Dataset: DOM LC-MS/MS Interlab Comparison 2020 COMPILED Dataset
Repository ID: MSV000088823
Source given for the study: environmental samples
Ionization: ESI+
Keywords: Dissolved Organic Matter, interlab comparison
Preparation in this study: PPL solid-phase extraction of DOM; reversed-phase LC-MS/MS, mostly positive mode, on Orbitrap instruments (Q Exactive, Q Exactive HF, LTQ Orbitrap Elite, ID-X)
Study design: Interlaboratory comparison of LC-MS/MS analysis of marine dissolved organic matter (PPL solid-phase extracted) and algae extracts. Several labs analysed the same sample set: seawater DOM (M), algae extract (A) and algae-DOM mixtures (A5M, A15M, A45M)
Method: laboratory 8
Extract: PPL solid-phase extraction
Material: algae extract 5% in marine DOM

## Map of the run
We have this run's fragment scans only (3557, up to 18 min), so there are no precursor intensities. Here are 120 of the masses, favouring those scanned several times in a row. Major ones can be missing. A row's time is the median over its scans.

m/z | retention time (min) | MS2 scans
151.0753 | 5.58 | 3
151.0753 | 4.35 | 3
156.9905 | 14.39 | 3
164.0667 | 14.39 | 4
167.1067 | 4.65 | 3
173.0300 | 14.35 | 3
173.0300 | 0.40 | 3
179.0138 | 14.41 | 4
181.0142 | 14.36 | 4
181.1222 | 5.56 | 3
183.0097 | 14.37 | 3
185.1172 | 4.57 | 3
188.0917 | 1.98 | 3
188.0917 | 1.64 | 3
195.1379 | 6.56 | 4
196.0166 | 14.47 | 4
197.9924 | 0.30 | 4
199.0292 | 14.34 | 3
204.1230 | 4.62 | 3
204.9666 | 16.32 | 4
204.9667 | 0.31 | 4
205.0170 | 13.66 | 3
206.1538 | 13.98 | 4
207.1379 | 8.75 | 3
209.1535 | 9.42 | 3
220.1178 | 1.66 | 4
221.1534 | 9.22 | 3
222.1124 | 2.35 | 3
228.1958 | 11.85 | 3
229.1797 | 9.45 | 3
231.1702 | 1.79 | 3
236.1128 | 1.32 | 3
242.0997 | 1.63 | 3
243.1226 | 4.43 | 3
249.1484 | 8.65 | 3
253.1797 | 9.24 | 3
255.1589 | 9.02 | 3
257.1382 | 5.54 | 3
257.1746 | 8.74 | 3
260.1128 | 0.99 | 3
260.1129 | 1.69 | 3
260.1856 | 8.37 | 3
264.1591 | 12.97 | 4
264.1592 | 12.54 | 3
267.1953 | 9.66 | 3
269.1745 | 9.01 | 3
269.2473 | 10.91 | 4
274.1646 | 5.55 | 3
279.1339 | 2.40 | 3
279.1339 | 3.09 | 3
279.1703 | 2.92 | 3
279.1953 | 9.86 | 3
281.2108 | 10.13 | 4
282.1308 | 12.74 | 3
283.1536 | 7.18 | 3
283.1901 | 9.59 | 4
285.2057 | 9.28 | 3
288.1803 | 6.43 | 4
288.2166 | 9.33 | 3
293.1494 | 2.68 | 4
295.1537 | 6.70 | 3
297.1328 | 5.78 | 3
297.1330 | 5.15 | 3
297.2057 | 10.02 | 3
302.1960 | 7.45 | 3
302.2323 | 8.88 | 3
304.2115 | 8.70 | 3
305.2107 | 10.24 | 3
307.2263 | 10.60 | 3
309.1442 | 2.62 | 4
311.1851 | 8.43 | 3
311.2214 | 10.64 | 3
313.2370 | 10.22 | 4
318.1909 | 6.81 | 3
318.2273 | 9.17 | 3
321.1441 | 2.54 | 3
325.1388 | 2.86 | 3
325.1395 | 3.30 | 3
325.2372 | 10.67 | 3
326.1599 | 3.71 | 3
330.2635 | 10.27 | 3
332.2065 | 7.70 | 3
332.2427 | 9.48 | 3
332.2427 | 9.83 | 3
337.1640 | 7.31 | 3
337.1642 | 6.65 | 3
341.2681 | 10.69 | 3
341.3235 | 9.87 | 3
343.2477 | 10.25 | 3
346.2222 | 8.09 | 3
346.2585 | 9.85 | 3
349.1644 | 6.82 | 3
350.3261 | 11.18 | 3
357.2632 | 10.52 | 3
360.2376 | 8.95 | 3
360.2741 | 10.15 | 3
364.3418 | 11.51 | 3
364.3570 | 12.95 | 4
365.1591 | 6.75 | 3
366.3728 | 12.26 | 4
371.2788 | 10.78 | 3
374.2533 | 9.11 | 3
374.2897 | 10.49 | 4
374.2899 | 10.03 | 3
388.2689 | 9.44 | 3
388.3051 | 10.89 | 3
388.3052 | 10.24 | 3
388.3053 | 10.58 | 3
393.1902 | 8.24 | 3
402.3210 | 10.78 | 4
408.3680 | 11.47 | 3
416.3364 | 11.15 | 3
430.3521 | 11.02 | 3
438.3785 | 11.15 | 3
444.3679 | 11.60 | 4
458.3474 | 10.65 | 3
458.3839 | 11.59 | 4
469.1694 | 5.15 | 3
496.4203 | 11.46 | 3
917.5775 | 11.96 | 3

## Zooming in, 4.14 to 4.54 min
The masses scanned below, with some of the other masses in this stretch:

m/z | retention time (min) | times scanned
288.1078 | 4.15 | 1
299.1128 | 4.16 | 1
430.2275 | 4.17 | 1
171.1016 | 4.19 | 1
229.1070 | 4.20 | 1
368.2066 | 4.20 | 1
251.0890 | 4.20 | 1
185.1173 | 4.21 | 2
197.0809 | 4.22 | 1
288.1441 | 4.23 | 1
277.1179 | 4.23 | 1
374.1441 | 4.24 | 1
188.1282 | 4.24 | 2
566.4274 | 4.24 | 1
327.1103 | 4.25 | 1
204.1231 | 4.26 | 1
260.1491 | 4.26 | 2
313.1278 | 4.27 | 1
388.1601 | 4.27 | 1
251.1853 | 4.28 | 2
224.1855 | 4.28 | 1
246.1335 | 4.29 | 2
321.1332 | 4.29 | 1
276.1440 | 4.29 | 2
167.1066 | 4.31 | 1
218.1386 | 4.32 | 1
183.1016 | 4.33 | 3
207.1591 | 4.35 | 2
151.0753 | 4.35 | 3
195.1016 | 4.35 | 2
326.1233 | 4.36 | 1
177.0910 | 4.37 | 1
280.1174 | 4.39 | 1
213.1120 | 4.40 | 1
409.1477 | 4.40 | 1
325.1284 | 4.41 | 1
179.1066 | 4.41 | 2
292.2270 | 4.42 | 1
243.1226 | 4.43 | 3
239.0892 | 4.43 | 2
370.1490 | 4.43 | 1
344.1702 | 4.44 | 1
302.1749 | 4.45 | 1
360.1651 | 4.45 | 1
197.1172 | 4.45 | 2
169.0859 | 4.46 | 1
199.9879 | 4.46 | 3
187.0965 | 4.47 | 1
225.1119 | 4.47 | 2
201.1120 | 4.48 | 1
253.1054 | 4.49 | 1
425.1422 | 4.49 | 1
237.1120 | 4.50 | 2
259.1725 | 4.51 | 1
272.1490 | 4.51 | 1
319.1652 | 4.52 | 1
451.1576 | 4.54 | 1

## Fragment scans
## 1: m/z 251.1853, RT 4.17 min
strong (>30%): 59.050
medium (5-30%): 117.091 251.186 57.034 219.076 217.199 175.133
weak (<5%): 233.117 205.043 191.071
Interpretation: C12H27O5+; most likely C12H26O5 as [M+H]+. No structure assigned. Likely class: Organooxygen compounds.
Possible structures for C12H26O5 [M+H]+ (probability): Tetrapropylene glycol, CC(O)COC(C)COC(C)COC(C)CO (23%); CC(O)COCC(C)OC(C)COCC(C)O (11%); other (66%)
Assigned peaks: 251.186: C12H27O5+ precursor; 175.133: C9H19O3+ loss of C3H8O2; 117.091: C6H13O2+; 59.050: C3H7O+; 57.034: C3H5O+

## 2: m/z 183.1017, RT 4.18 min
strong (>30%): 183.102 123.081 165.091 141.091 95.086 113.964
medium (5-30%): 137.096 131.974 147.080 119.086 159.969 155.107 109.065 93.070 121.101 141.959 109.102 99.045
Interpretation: The ion is C10H15O3+.
Assigned peaks: 183.102: C10H15O3+ precursor; 165.091: C10H13O2+ loss of H2O; 155.107: C9H15O2+ loss of CO; 147.080: C10H11O+ loss of 2 H2O; 141.091: C8H13O2+ loss of C2H2O; 137.096: C9H13O+ loss of CH2O2; 123.081: C8H11O+ loss of C2H4O2; 121.101: C9H13+ loss of CH2O3; 119.086: C9H11+ loss of CH2O2 + H2O; 109.102: C8H13+ loss of C2H2O3; 109.065: C7H9O+ loss of C3H6O2; 99.045: C5H7O2+ loss of C5H8O; 95.086: C7H11+ loss of C3H4O3; 93.070: C7H9+ loss of C3H6O3

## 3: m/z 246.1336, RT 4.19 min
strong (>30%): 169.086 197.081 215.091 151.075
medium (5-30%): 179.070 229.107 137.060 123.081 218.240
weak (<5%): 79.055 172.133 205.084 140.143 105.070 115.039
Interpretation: C11H20NO5+; most likely C11H16O5 as [M+NH4]+. No structure assigned.
Assigned peaks: 229.107: C11H17O5+ loss of NH3; 215.091: C10H15O5+ loss of CH5N; 197.081: C10H13O4+; 179.070: C10H11O3+; 169.086: C9H13O3+ loss of C2H7NO2; 151.075: C9H11O2+; 137.060: C8H9O2+; 123.081: C8H11O+

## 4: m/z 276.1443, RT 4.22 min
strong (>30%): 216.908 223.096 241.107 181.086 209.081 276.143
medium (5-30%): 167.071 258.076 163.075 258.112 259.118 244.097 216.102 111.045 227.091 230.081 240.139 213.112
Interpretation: Best ion formula, uncertain: C12H22NO6+.
Assigned peaks: 276.143: C12H22NO6+ precursor; 259.118: C12H19O6+ loss of NH3; 241.107: C12H17O5+ loss of H2O + NH3; 223.096: C12H15O4+ loss of 2 H2O + NH3; 213.112: C11H17O4+ loss of CH5NO2; 209.081: C11H13O4+; 181.086: C10H13O3+; 167.071: C9H11O3+; 163.075: C10H11O2+; 111.045: C6H7O2+

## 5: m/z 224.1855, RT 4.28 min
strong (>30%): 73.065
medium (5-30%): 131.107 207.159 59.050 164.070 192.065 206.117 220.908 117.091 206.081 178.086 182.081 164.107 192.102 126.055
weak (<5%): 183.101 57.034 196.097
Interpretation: C10H26NO4+; most likely C10H22O4 as [M+NH4]+. No structure assigned. Likely class: Organooxygen compounds.
Assigned peaks: 207.159: C10H23O4+ loss of NH3; 131.107: C7H15O2+; 117.091: C6H13O2+; 73.065: C4H9O+; 59.050: C3H7O+; 57.034: C3H5O+

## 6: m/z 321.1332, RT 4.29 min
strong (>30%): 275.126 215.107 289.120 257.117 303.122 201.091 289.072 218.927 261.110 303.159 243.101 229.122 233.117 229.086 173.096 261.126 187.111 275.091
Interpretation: C17H21O6+; most likely C17H20O6 as [M+H]+. No structure assigned.
Assigned peaks: 243.101: C15H15O3+ loss of C2H6O3; 233.117: C14H17O3+ loss of C3H4O3; 229.122: C15H17O2+ loss of C2H4O4; 229.086: C14H13O3+ loss of C3H8O3; 215.107: C14H15O2+; 201.091: C13H13O2+; 187.111: C13H15O+; 173.096: C12H13O+

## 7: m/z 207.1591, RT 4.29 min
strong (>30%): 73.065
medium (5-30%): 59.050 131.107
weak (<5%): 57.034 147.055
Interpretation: Appears at about the same time as scan 5, and the two masses fit one molecule, C10H22O4, as [M+NH4]+ there and [M+H]+ here. That would make the ion C10H23O4+.
Possible structures for C10H22O4 [M+H]+ (probability): COCC(C)OCC(C)OCC(C)O (44%); 2-[2-(2-methoxypropoxy)propoxy]propan-1-ol, COC(C)COC(C)COC(C)CO (4%); other (52%)
Assigned peaks: 131.107: C7H15O2+ loss of C3H8O2; 73.065: C4H9O+; 59.050: C3H7O+; 57.034: C3H5O+

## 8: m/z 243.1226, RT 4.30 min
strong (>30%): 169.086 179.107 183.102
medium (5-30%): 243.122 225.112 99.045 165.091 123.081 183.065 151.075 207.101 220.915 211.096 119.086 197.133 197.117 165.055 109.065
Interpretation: C12H19O5+; most likely C12H18O5 as [M+H]+. No structure assigned.
Assigned peaks: 243.122: C12H19O5+ precursor; 225.112: C12H17O4+ loss of H2O; 211.096: C11H15O4+ loss of CH4O; 207.101: C12H15O3+ loss of 2 H2O; 197.117: C11H17O3+ loss of CH2O2; 183.102: C10H15O3+ loss of C2H4O2; 183.065: C9H11O4+ loss of C3H8O; 179.107: C11H15O2+ loss of CH2O2 + H2O; 169.086: C9H13O3+ loss of C3H6O2; 165.091: C10H13O2+ loss of C2H6O3; 165.055: C9H9O3+; 151.075: C9H11O2+ loss of C3H8O3; 123.081: C8H11O+; 119.086: C9H11+; 109.065: C7H9O+; 99.045: C5H7O2+

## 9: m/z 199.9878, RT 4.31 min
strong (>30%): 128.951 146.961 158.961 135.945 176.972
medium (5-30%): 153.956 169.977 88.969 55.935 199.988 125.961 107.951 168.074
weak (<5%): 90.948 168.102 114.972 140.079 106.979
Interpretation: Likely inorganic or metal-containing ion.

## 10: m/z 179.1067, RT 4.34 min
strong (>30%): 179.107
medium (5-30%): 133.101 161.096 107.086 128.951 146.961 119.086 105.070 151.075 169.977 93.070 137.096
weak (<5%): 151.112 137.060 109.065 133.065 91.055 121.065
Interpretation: The ion is C11H15O2+.
Assigned peaks: 179.107: C11H15O2+ precursor; 161.096: C11H13O+ loss of H2O; 151.112: C10H15O+ loss of CO; 151.075: C9H11O2+ loss of C2H4; 137.096: C9H13O+ loss of C2H2O; 137.060: C8H9O2+ loss of C3H6; 133.101: C10H13+ loss of CH2O2; 133.065: C9H9O+ loss of C2H6O; 121.065: C8H9O+ loss of C3H6O; 119.086: C9H11+ loss of C2H4O2; 109.065: C7H9O+ loss of C4H6O; 107.086: C8H11+ loss of C3H4O2; 105.070: C8H9+ loss of C3H6O2; 93.070: C7H9+ loss of C4H6O2; 91.055: C7H7+ loss of C4H8O2

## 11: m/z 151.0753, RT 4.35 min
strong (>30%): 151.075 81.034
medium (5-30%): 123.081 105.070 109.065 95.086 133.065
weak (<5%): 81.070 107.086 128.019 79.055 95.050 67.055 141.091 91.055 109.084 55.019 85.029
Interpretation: The ion is C9H11O2+.
Assigned peaks: 151.075: C9H11O2+ precursor; 133.065: C9H9O+ loss of H2O; 123.081: C8H11O+ loss of CO; 109.065: C7H9O+ loss of C2H2O; 107.086: C8H11+ loss of CO2; 105.070: C8H9+ loss of CH2O2; 95.086: C7H11+ loss of C2O2; 95.050: C6H7O+ loss of C3H4O; 81.070: C6H9+ loss of C3H2O2; 81.034: C5H5O+ loss of C4H6O; 79.055: C6H7+ loss of C3H4O2

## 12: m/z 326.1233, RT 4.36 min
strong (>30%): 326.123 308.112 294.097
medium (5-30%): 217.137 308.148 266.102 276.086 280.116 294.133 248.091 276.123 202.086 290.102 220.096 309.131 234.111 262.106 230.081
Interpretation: C15H20NO7+; most likely C15H19NO7 as [M+H]+. No structure assigned.

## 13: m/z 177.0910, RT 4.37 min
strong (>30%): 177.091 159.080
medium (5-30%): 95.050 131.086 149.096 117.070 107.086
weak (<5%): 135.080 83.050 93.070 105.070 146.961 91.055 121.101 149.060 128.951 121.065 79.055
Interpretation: The ion is C11H13O2+.
Assigned peaks: 177.091: C11H13O2+ precursor; 159.080: C11H11O+ loss of H2O; 149.096: C10H13O+ loss of CO; 149.060: C9H9O2+ loss of C2H4; 135.080: C9H11O+ loss of C2H2O; 131.086: C10H11+ loss of CH2O2; 121.101: C9H13+ loss of C2O2; 121.065: C8H9O+ loss of C3H4O; 117.070: C9H9+ loss of C2H4O2; 107.086: C8H11+ loss of C3H2O2; 105.070: C8H9+ loss of C3H4O2; 95.050: C6H7O+ loss of C5H6O; 93.070: C7H9+ loss of C4H4O2; 91.055: C7H7+ loss of C4H6O2; 83.050: C5H7O+ loss of C6H6O; 79.055: C6H7+ loss of C5H6O2

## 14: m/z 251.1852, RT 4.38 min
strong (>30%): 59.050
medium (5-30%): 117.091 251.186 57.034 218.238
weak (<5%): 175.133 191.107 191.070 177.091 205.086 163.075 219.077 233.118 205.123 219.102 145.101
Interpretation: C12H27O5+; most likely C12H26O5 as [M+H]+. No structure assigned.
Possible structures for C12H26O5 [M+H]+ (probability): Tetrapropylene glycol, CC(O)COC(C)COC(C)COC(C)CO (54%); CC(O)COCC(C)OC(C)COCC(C)O (7%); 1-[2-[2-(2-hydroxypropoxy)propoxy]propoxy]propan-2-ol, CC(O)COCC(C)OCC(C)OCC(C)O (6%); 3-[3-[3-(3-hydroxypropoxy)propoxy]propoxy]propan-1-ol, OCCCOCCCOCCCOCCCO (4%); other (29%)
Assigned peaks: 251.186: C12H27O5+ precursor; 117.091: C6H13O2+; 59.050: C3H7O+; 57.034: C3H5O+

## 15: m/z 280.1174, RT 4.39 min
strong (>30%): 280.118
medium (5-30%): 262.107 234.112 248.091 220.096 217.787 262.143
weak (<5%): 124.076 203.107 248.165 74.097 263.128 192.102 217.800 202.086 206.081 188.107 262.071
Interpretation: The ion is C14H18NO5+.

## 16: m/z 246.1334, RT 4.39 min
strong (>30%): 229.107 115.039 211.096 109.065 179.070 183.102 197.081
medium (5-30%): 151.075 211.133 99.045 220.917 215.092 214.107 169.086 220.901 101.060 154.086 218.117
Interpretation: The ion is C11H20NO5+.
Assigned peaks: 229.107: C11H17O5+ loss of NH3; 215.092: C10H15O5+ loss of CH5N; 214.107: C10H16NO4+ loss of CH4O; 211.096: C11H15O4+ loss of H2O + NH3; 197.081: C10H13O4+; 183.102: C10H15O3+ loss of CH5NO2; 179.070: C10H11O3+; 169.086: C9H13O3+ loss of C2H7NO2; 154.086: C8H12NO2+ loss of C3H8O3; 151.075: C9H11O2+; 115.039: C5H7O3+; 109.065: C7H9O+; 101.060: C5H9O2+; 99.045: C5H7O2+

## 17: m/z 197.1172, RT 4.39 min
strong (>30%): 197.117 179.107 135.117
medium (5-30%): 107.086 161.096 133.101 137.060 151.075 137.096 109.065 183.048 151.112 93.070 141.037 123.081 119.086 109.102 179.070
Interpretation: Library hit: Loliolide; C11H16O3; [M+H]+; CC1(C)CC(O)CC2(C)OC(=O)C=C12. Compound class: Organoheterocyclic compounds > Benzofurans.
Assigned peaks: 197.117: C11H17O3+ precursor; 179.107: C11H15O2+ loss of H2O; 161.096: C11H13O+ loss of 2 H2O; 151.112: C10H15O+ loss of CH2O2; 151.075: C9H11O2+ loss of C2H6O; 137.096: C9H13O+ loss of C2H4O2; 137.060: C8H9O2+ loss of C3H8O; 135.117: C10H15+ loss of CH2O3; 133.101: C10H13+ loss of CH2O2 + H2O; 123.081: C8H11O+ loss of C3H6O2; 119.086: C9H11+ loss of C2H6O3; 109.102: C8H13+ loss of C3H4O3; 109.065: C7H9O+ loss of C4H8O2; 107.086: C8H11+ loss of C3H6O3; 93.070: C7H9+

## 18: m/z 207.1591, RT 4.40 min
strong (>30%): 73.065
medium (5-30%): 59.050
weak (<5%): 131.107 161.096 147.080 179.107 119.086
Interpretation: Appears at about the same time as scan 5, and the two masses fit one molecule, C10H22O4, as [M+NH4]+ there and [M+H]+ here. The ion is then C10H23O4+.
Possible structures for C10H22O4 [M+H]+ (probability): COCC(C)OCC(C)OCC(C)O (44%); 2-[2-(2-methoxypropoxy)propoxy]propan-1-ol, COC(C)COC(C)COC(C)CO (4%); other (52%)
Assigned peaks: 73.065: C4H9O+; 59.050: C3H7O+

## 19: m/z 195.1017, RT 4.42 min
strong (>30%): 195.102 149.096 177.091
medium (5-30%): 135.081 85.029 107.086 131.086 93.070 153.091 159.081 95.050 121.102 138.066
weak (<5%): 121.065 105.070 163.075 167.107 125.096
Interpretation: The ion is C11H15O3+.
Assigned peaks: 195.102: C11H15O3+ precursor; 177.091: C11H13O2+ loss of H2O; 167.107: C10H15O2+ loss of CO; 163.075: C10H11O2+ loss of CH4O; 159.081: C11H11O+ loss of 2 H2O; 153.091: C9H13O2+ loss of C2H2O; 149.096: C10H13O+ loss of CH2O2; 135.081: C9H11O+ loss of C2H4O2; 131.086: C10H11+ loss of CH2O2 + H2O; 125.096: C8H13O+ loss of C3H2O2; 121.102: C9H13+ loss of C2H2O3; 121.065: C8H9O+ loss of C3H6O2; 107.086: C8H11+ loss of C3H4O3; 105.070: C8H9+ loss of C3H6O3; 95.050: C6H7O+; 93.070: C7H9+; 85.029: C4H5O2+

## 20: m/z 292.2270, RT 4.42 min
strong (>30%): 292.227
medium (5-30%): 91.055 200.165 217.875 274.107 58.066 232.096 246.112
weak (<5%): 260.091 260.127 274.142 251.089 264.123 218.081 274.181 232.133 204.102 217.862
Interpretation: C18H30NO2+; most likely C18H30NO2 as [M]+. No structure assigned.
Possible structures (probability): C[N+](C)(CCCCCCCCC(=O)O)Cc1ccccc1 as [M]+ (in silico) (16%); 11-(benzylamino)undecanoic acid, O=C(O)CCCCCCCCCCNCc1ccccc1 as [M+H]+ (5%); other (79%)
Assigned peaks: 292.227: C18H30NO2+ precursor; 200.165: C11H22NO2+ loss of C7H8; 91.055: C7H7+; 58.066: C3H8N+

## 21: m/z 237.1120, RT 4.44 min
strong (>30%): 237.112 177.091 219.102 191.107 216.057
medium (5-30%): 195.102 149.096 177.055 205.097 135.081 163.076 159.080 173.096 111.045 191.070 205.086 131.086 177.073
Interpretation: The ion is C13H17O4+. This scan alone may not settle the call.
Assigned peaks: 237.112: C13H17O4+ precursor; 219.102: C13H15O3+ loss of H2O; 205.086: C12H13O3+ loss of CH4O; 195.102: C11H15O3+ loss of C2H2O; 191.107: C12H15O2+ loss of CH2O2; 191.070: C11H11O3+ loss of C2H6O; 177.091: C11H13O2+ loss of C2H4O2; 177.055: C10H9O3+ loss of C3H8O; 173.096: C12H13O+ loss of CH2O2 + H2O; 163.076: C10H11O2+ loss of C3H6O2; 159.080: C11H11O+ loss of C2H6O3; 149.096: C10H13O+ loss of C3H4O3; 135.081: C9H11O+; 131.086: C10H11+; 111.045: C6H7O2+

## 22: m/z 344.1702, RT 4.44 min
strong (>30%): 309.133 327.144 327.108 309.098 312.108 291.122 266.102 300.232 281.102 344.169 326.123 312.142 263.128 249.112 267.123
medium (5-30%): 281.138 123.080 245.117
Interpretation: The ion is C16H26NO7+.
Assigned peaks: 344.169: C16H26NO7+ precursor; 327.144: C16H23O7+ loss of NH3; 309.133: C16H21O6+ loss of H2O + NH3; 281.102: C14H17O6+; 267.123: C14H19O5+ loss of C2H7NO2; 266.102: C13H16NO5+; 263.128: C15H19O4+; 249.112: C14H17O4+; 245.117: C15H17O3+; 123.080: C8H11O+

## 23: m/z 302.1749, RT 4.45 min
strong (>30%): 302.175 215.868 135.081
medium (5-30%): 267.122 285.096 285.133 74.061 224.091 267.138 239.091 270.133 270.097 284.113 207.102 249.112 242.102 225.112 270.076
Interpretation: C18H24NO3+; most likely C18H23NO3 as [M+H]+. No structure assigned.

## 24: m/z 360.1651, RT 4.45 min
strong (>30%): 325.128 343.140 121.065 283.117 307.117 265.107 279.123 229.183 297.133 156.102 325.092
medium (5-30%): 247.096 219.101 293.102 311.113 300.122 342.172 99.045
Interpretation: The ion is C16H26NO8+.
Assigned peaks: 343.140: C16H23O8+ loss of NH3; 325.128: C16H21O7+ loss of H2O + NH3; 311.113: C15H19O7+; 307.117: C16H19O6+ loss of 2 H2O + NH3; 300.122: C14H20O7+•; 297.133: C15H21O6+ loss of CH5NO2; 293.102: C15H17O6+; 283.117: C14H19O6+ loss of C2H7NO2; 279.123: C15H19O5+; 265.107: C14H17O5+; 247.096: C14H15O4+; 219.101: C13H15O3+; 156.102: C8H14NO2+; 121.065: C8H9O+; 99.045: C5H7O2+

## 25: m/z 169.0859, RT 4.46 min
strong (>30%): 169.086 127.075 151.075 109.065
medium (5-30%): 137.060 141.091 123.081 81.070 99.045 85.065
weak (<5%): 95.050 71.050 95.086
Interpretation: The ion is C9H13O3+.
Assigned peaks: 169.086: C9H13O3+ precursor; 151.075: C9H11O2+ loss of H2O; 141.091: C8H13O2+ loss of CO; 137.060: C8H9O2+ loss of CH4O; 127.075: C7H11O2+ loss of C2H2O; 123.081: C8H11O+ loss of CH2O2; 109.065: C7H9O+ loss of C2H4O2; 99.045: C5H7O2+ loss of C4H6O; 85.065: C5H9O+ loss of C4H4O2; 81.070: C6H9+ loss of C3H4O3

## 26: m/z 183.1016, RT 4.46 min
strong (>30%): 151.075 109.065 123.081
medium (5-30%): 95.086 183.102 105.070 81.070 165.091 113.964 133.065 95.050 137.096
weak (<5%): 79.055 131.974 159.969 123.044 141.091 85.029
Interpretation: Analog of 2,6-Dihydroxy-4-Methoxytoluene (COc1cc(O)c(C)c(O)c1); mass difference +28.0313, +C2H4. Formula C10H14O3, [M+H]+. The formula is firmer than the structure.
Assigned peaks: 183.102: C10H15O3+ precursor; 165.091: C10H13O2+ loss of H2O; 151.075: C9H11O2+ loss of CH4O; 137.096: C9H13O+ loss of CH2O2; 133.065: C9H9O+; 123.081: C8H11O+ loss of C2H4O2; 123.044: C7H7O2+ loss of C3H8O; 109.065: C7H9O+ loss of C3H6O2; 95.086: C7H11+ loss of C3H4O3; 95.050: C6H7O+ loss of C4H8O2; 81.070: C6H9+; 79.055: C6H7+

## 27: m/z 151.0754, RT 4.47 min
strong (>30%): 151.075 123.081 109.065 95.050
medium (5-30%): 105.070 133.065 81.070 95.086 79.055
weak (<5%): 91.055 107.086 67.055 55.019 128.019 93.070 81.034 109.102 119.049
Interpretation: The ion is C9H11O2+.
Assigned peaks: 151.075: C9H11O2+ precursor; 133.065: C9H9O+ loss of H2O; 123.081: C8H11O+ loss of CO; 109.065: C7H9O+ loss of C2H2O; 107.086: C8H11+ loss of CO2; 105.070: C8H9+ loss of CH2O2; 95.086: C7H11+ loss of C2O2; 95.050: C6H7O+ loss of C3H4O; 93.070: C7H9+ loss of C2H2O2; 91.055: C7H7+ loss of C2H4O2; 81.070: C6H9+ loss of C3H2O2; 79.055: C6H7+ loss of C3H4O2; 67.055: C5H7+ loss of C4H4O2; 55.019: C3H3O+ loss of C6H8O

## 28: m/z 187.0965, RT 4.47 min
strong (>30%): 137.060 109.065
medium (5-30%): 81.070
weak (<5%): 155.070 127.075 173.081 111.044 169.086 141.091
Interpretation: The ion is C9H15O4+.
Assigned peaks: 155.070: C8H11O3+ loss of CH4O; 137.060: C8H9O2+; 127.075: C7H11O2+ loss of C2H4O2; 109.065: C7H9O+ loss of C2H6O3; 81.070: C6H9+

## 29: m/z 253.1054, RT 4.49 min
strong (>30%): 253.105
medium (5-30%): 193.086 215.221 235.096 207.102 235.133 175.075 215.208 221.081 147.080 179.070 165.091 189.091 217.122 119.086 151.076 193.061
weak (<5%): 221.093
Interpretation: The ion is C11H18NaO5+. Another ion of the same compound would help confirm this.

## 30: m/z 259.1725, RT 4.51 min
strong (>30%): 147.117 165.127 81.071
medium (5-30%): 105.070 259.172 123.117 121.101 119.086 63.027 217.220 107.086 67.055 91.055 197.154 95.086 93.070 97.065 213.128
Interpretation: Ranked ion formulas (unconfirmed): C14H27O2S+, score 0.89. Assuming C14H27O2S+: assigned product ions: 197.154 C12H21O2+, 165.127 C11H17O+, 147.117 C11H15+, 123.117 C9H15+, 121.101 C9H13+, 119.086 C9H11+, 107.086 C8H11+, 105.070 C8H9+, 97.065 C6H9O+, 95.086 C7H11+, 93.070 C7H9+, 91.055 C7H7+, 81.071 C6H9+, 67.055 C5H7+, 63.027 C2H7S+. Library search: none.

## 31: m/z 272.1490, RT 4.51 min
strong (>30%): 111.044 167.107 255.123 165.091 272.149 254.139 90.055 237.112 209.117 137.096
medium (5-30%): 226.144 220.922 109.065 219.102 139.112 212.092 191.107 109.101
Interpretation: The ion is C13H22NO5+.
Assigned peaks: 272.149: C13H22NO5+ precursor; 255.123: C13H19O5+ loss of NH3; 254.139: C13H20NO4+ loss of H2O; 237.112: C13H17O4+ loss of H2O + NH3; 226.144: C12H20NO3+ loss of CH2O2; 219.102: C13H15O3+ loss of 2 H2O + NH3; 212.092: C10H14NO4+ loss of C3H8O; 209.117: C12H17O3+ loss of CH5NO2; 191.107: C12H15O2+; 167.107: C10H15O2+; 165.091: C10H13O2+; 139.112: C9H15O+; 137.096: C9H13O+; 111.044: C6H7O2+; 109.101: C8H13+; 109.065: C7H9O+; 90.055: C3H8NO2+

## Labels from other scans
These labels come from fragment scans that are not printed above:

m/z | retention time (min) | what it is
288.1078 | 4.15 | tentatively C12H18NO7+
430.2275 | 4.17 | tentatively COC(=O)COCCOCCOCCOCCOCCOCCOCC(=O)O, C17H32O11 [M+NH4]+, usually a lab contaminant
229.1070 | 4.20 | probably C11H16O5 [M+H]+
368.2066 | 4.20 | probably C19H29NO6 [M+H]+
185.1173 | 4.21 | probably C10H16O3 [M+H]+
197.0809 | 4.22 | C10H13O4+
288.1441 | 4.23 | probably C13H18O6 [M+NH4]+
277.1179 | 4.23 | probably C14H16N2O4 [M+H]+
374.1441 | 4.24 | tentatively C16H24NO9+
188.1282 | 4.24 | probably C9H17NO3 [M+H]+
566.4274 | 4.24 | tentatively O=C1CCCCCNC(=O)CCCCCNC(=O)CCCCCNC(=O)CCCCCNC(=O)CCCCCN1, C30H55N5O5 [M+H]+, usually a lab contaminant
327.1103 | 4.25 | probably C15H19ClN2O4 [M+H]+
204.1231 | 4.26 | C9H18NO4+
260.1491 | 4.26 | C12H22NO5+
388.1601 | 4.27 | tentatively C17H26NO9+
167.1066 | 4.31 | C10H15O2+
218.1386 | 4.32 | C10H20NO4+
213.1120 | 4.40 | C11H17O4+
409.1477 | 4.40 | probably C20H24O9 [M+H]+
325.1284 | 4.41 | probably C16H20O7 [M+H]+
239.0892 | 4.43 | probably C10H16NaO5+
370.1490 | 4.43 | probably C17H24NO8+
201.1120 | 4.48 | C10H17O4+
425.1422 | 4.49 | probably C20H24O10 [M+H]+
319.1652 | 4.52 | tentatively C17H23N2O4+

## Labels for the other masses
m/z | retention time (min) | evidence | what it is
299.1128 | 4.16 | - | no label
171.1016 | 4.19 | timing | probably [M+H-NH3]+ of the molecule that gives 188.1282 (C9H17NO3)
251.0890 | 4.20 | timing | probably [M+Na]+ of the molecule that gives 229.1070 (C11H16O5)
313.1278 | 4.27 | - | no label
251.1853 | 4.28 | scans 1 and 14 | probably C12H26O5 [M+H]+
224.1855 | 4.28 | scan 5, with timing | probably [M+NH4]+ of the molecule that gives 207.1591 (C10H22O4)
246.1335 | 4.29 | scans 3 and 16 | probably C11H16O5 [M+NH4]+
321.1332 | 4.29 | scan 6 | probably C17H20O6 [M+H]+
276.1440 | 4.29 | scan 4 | tentatively C12H22NO6+
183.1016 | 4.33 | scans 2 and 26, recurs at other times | probably C10H14O3 [M+H]+ (perhaps background, or a peak's tail)
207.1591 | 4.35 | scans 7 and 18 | probably C10H22O4 [M+H]+
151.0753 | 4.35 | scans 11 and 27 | C9H11O2+
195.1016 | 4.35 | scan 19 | C11H15O3+
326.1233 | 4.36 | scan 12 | probably C15H19NO7 [M+H]+
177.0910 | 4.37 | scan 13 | C11H13O2+
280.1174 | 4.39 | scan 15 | probably C14H18NO5+
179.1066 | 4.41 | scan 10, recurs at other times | C11H15O2+ (perhaps background, or a peak's tail)
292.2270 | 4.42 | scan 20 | probably C18H30NO2 [M]+
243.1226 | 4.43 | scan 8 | probably C12H18O5 [M+H]+
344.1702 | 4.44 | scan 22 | C16H26NO7+
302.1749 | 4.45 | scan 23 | probably C18H23NO3 [M+H]+
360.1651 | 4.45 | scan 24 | C16H26NO8+
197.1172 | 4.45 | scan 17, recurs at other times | putatively Loliolide, C11H16O3 [M+H]+ (perhaps background, or a peak's tail)
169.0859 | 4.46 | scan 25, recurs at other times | C9H13O3+ (perhaps background, or a peak's tail)
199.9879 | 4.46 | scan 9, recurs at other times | probably an inorganic or metal-containing ion (perhaps background, or a peak's tail)
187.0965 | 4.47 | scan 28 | C9H15O4+
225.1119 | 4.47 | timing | probably [M+H-H2O]+ of the molecule that gives 243.1226 (C12H18O5)
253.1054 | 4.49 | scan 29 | probably C11H18NaO5+
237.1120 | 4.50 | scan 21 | probably C13H17O4+
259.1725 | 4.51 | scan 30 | no label
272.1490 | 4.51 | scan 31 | C13H22NO5+
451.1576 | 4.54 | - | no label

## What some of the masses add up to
- At 4.20 min, 2 masses probably come from one molecule, C11H16O5: 229.1070 [M+H]+ and 251.0890 [M+Na]+.
- At 4.24 min, 2 masses probably come from one molecule, C9H17NO3: 188.1282 [M+H]+ and 171.1016 [M+H-NH3]+.
- At 4.35 min, 2 masses probably come from one molecule, C10H22O4: 207.1591 [M+H]+ and 224.1855 [M+NH4]+.
- At 4.43 min, 2 masses probably come from one molecule, C12H18O5: 243.1226 [M+H]+ and 225.1119 [M+H-H2O]+.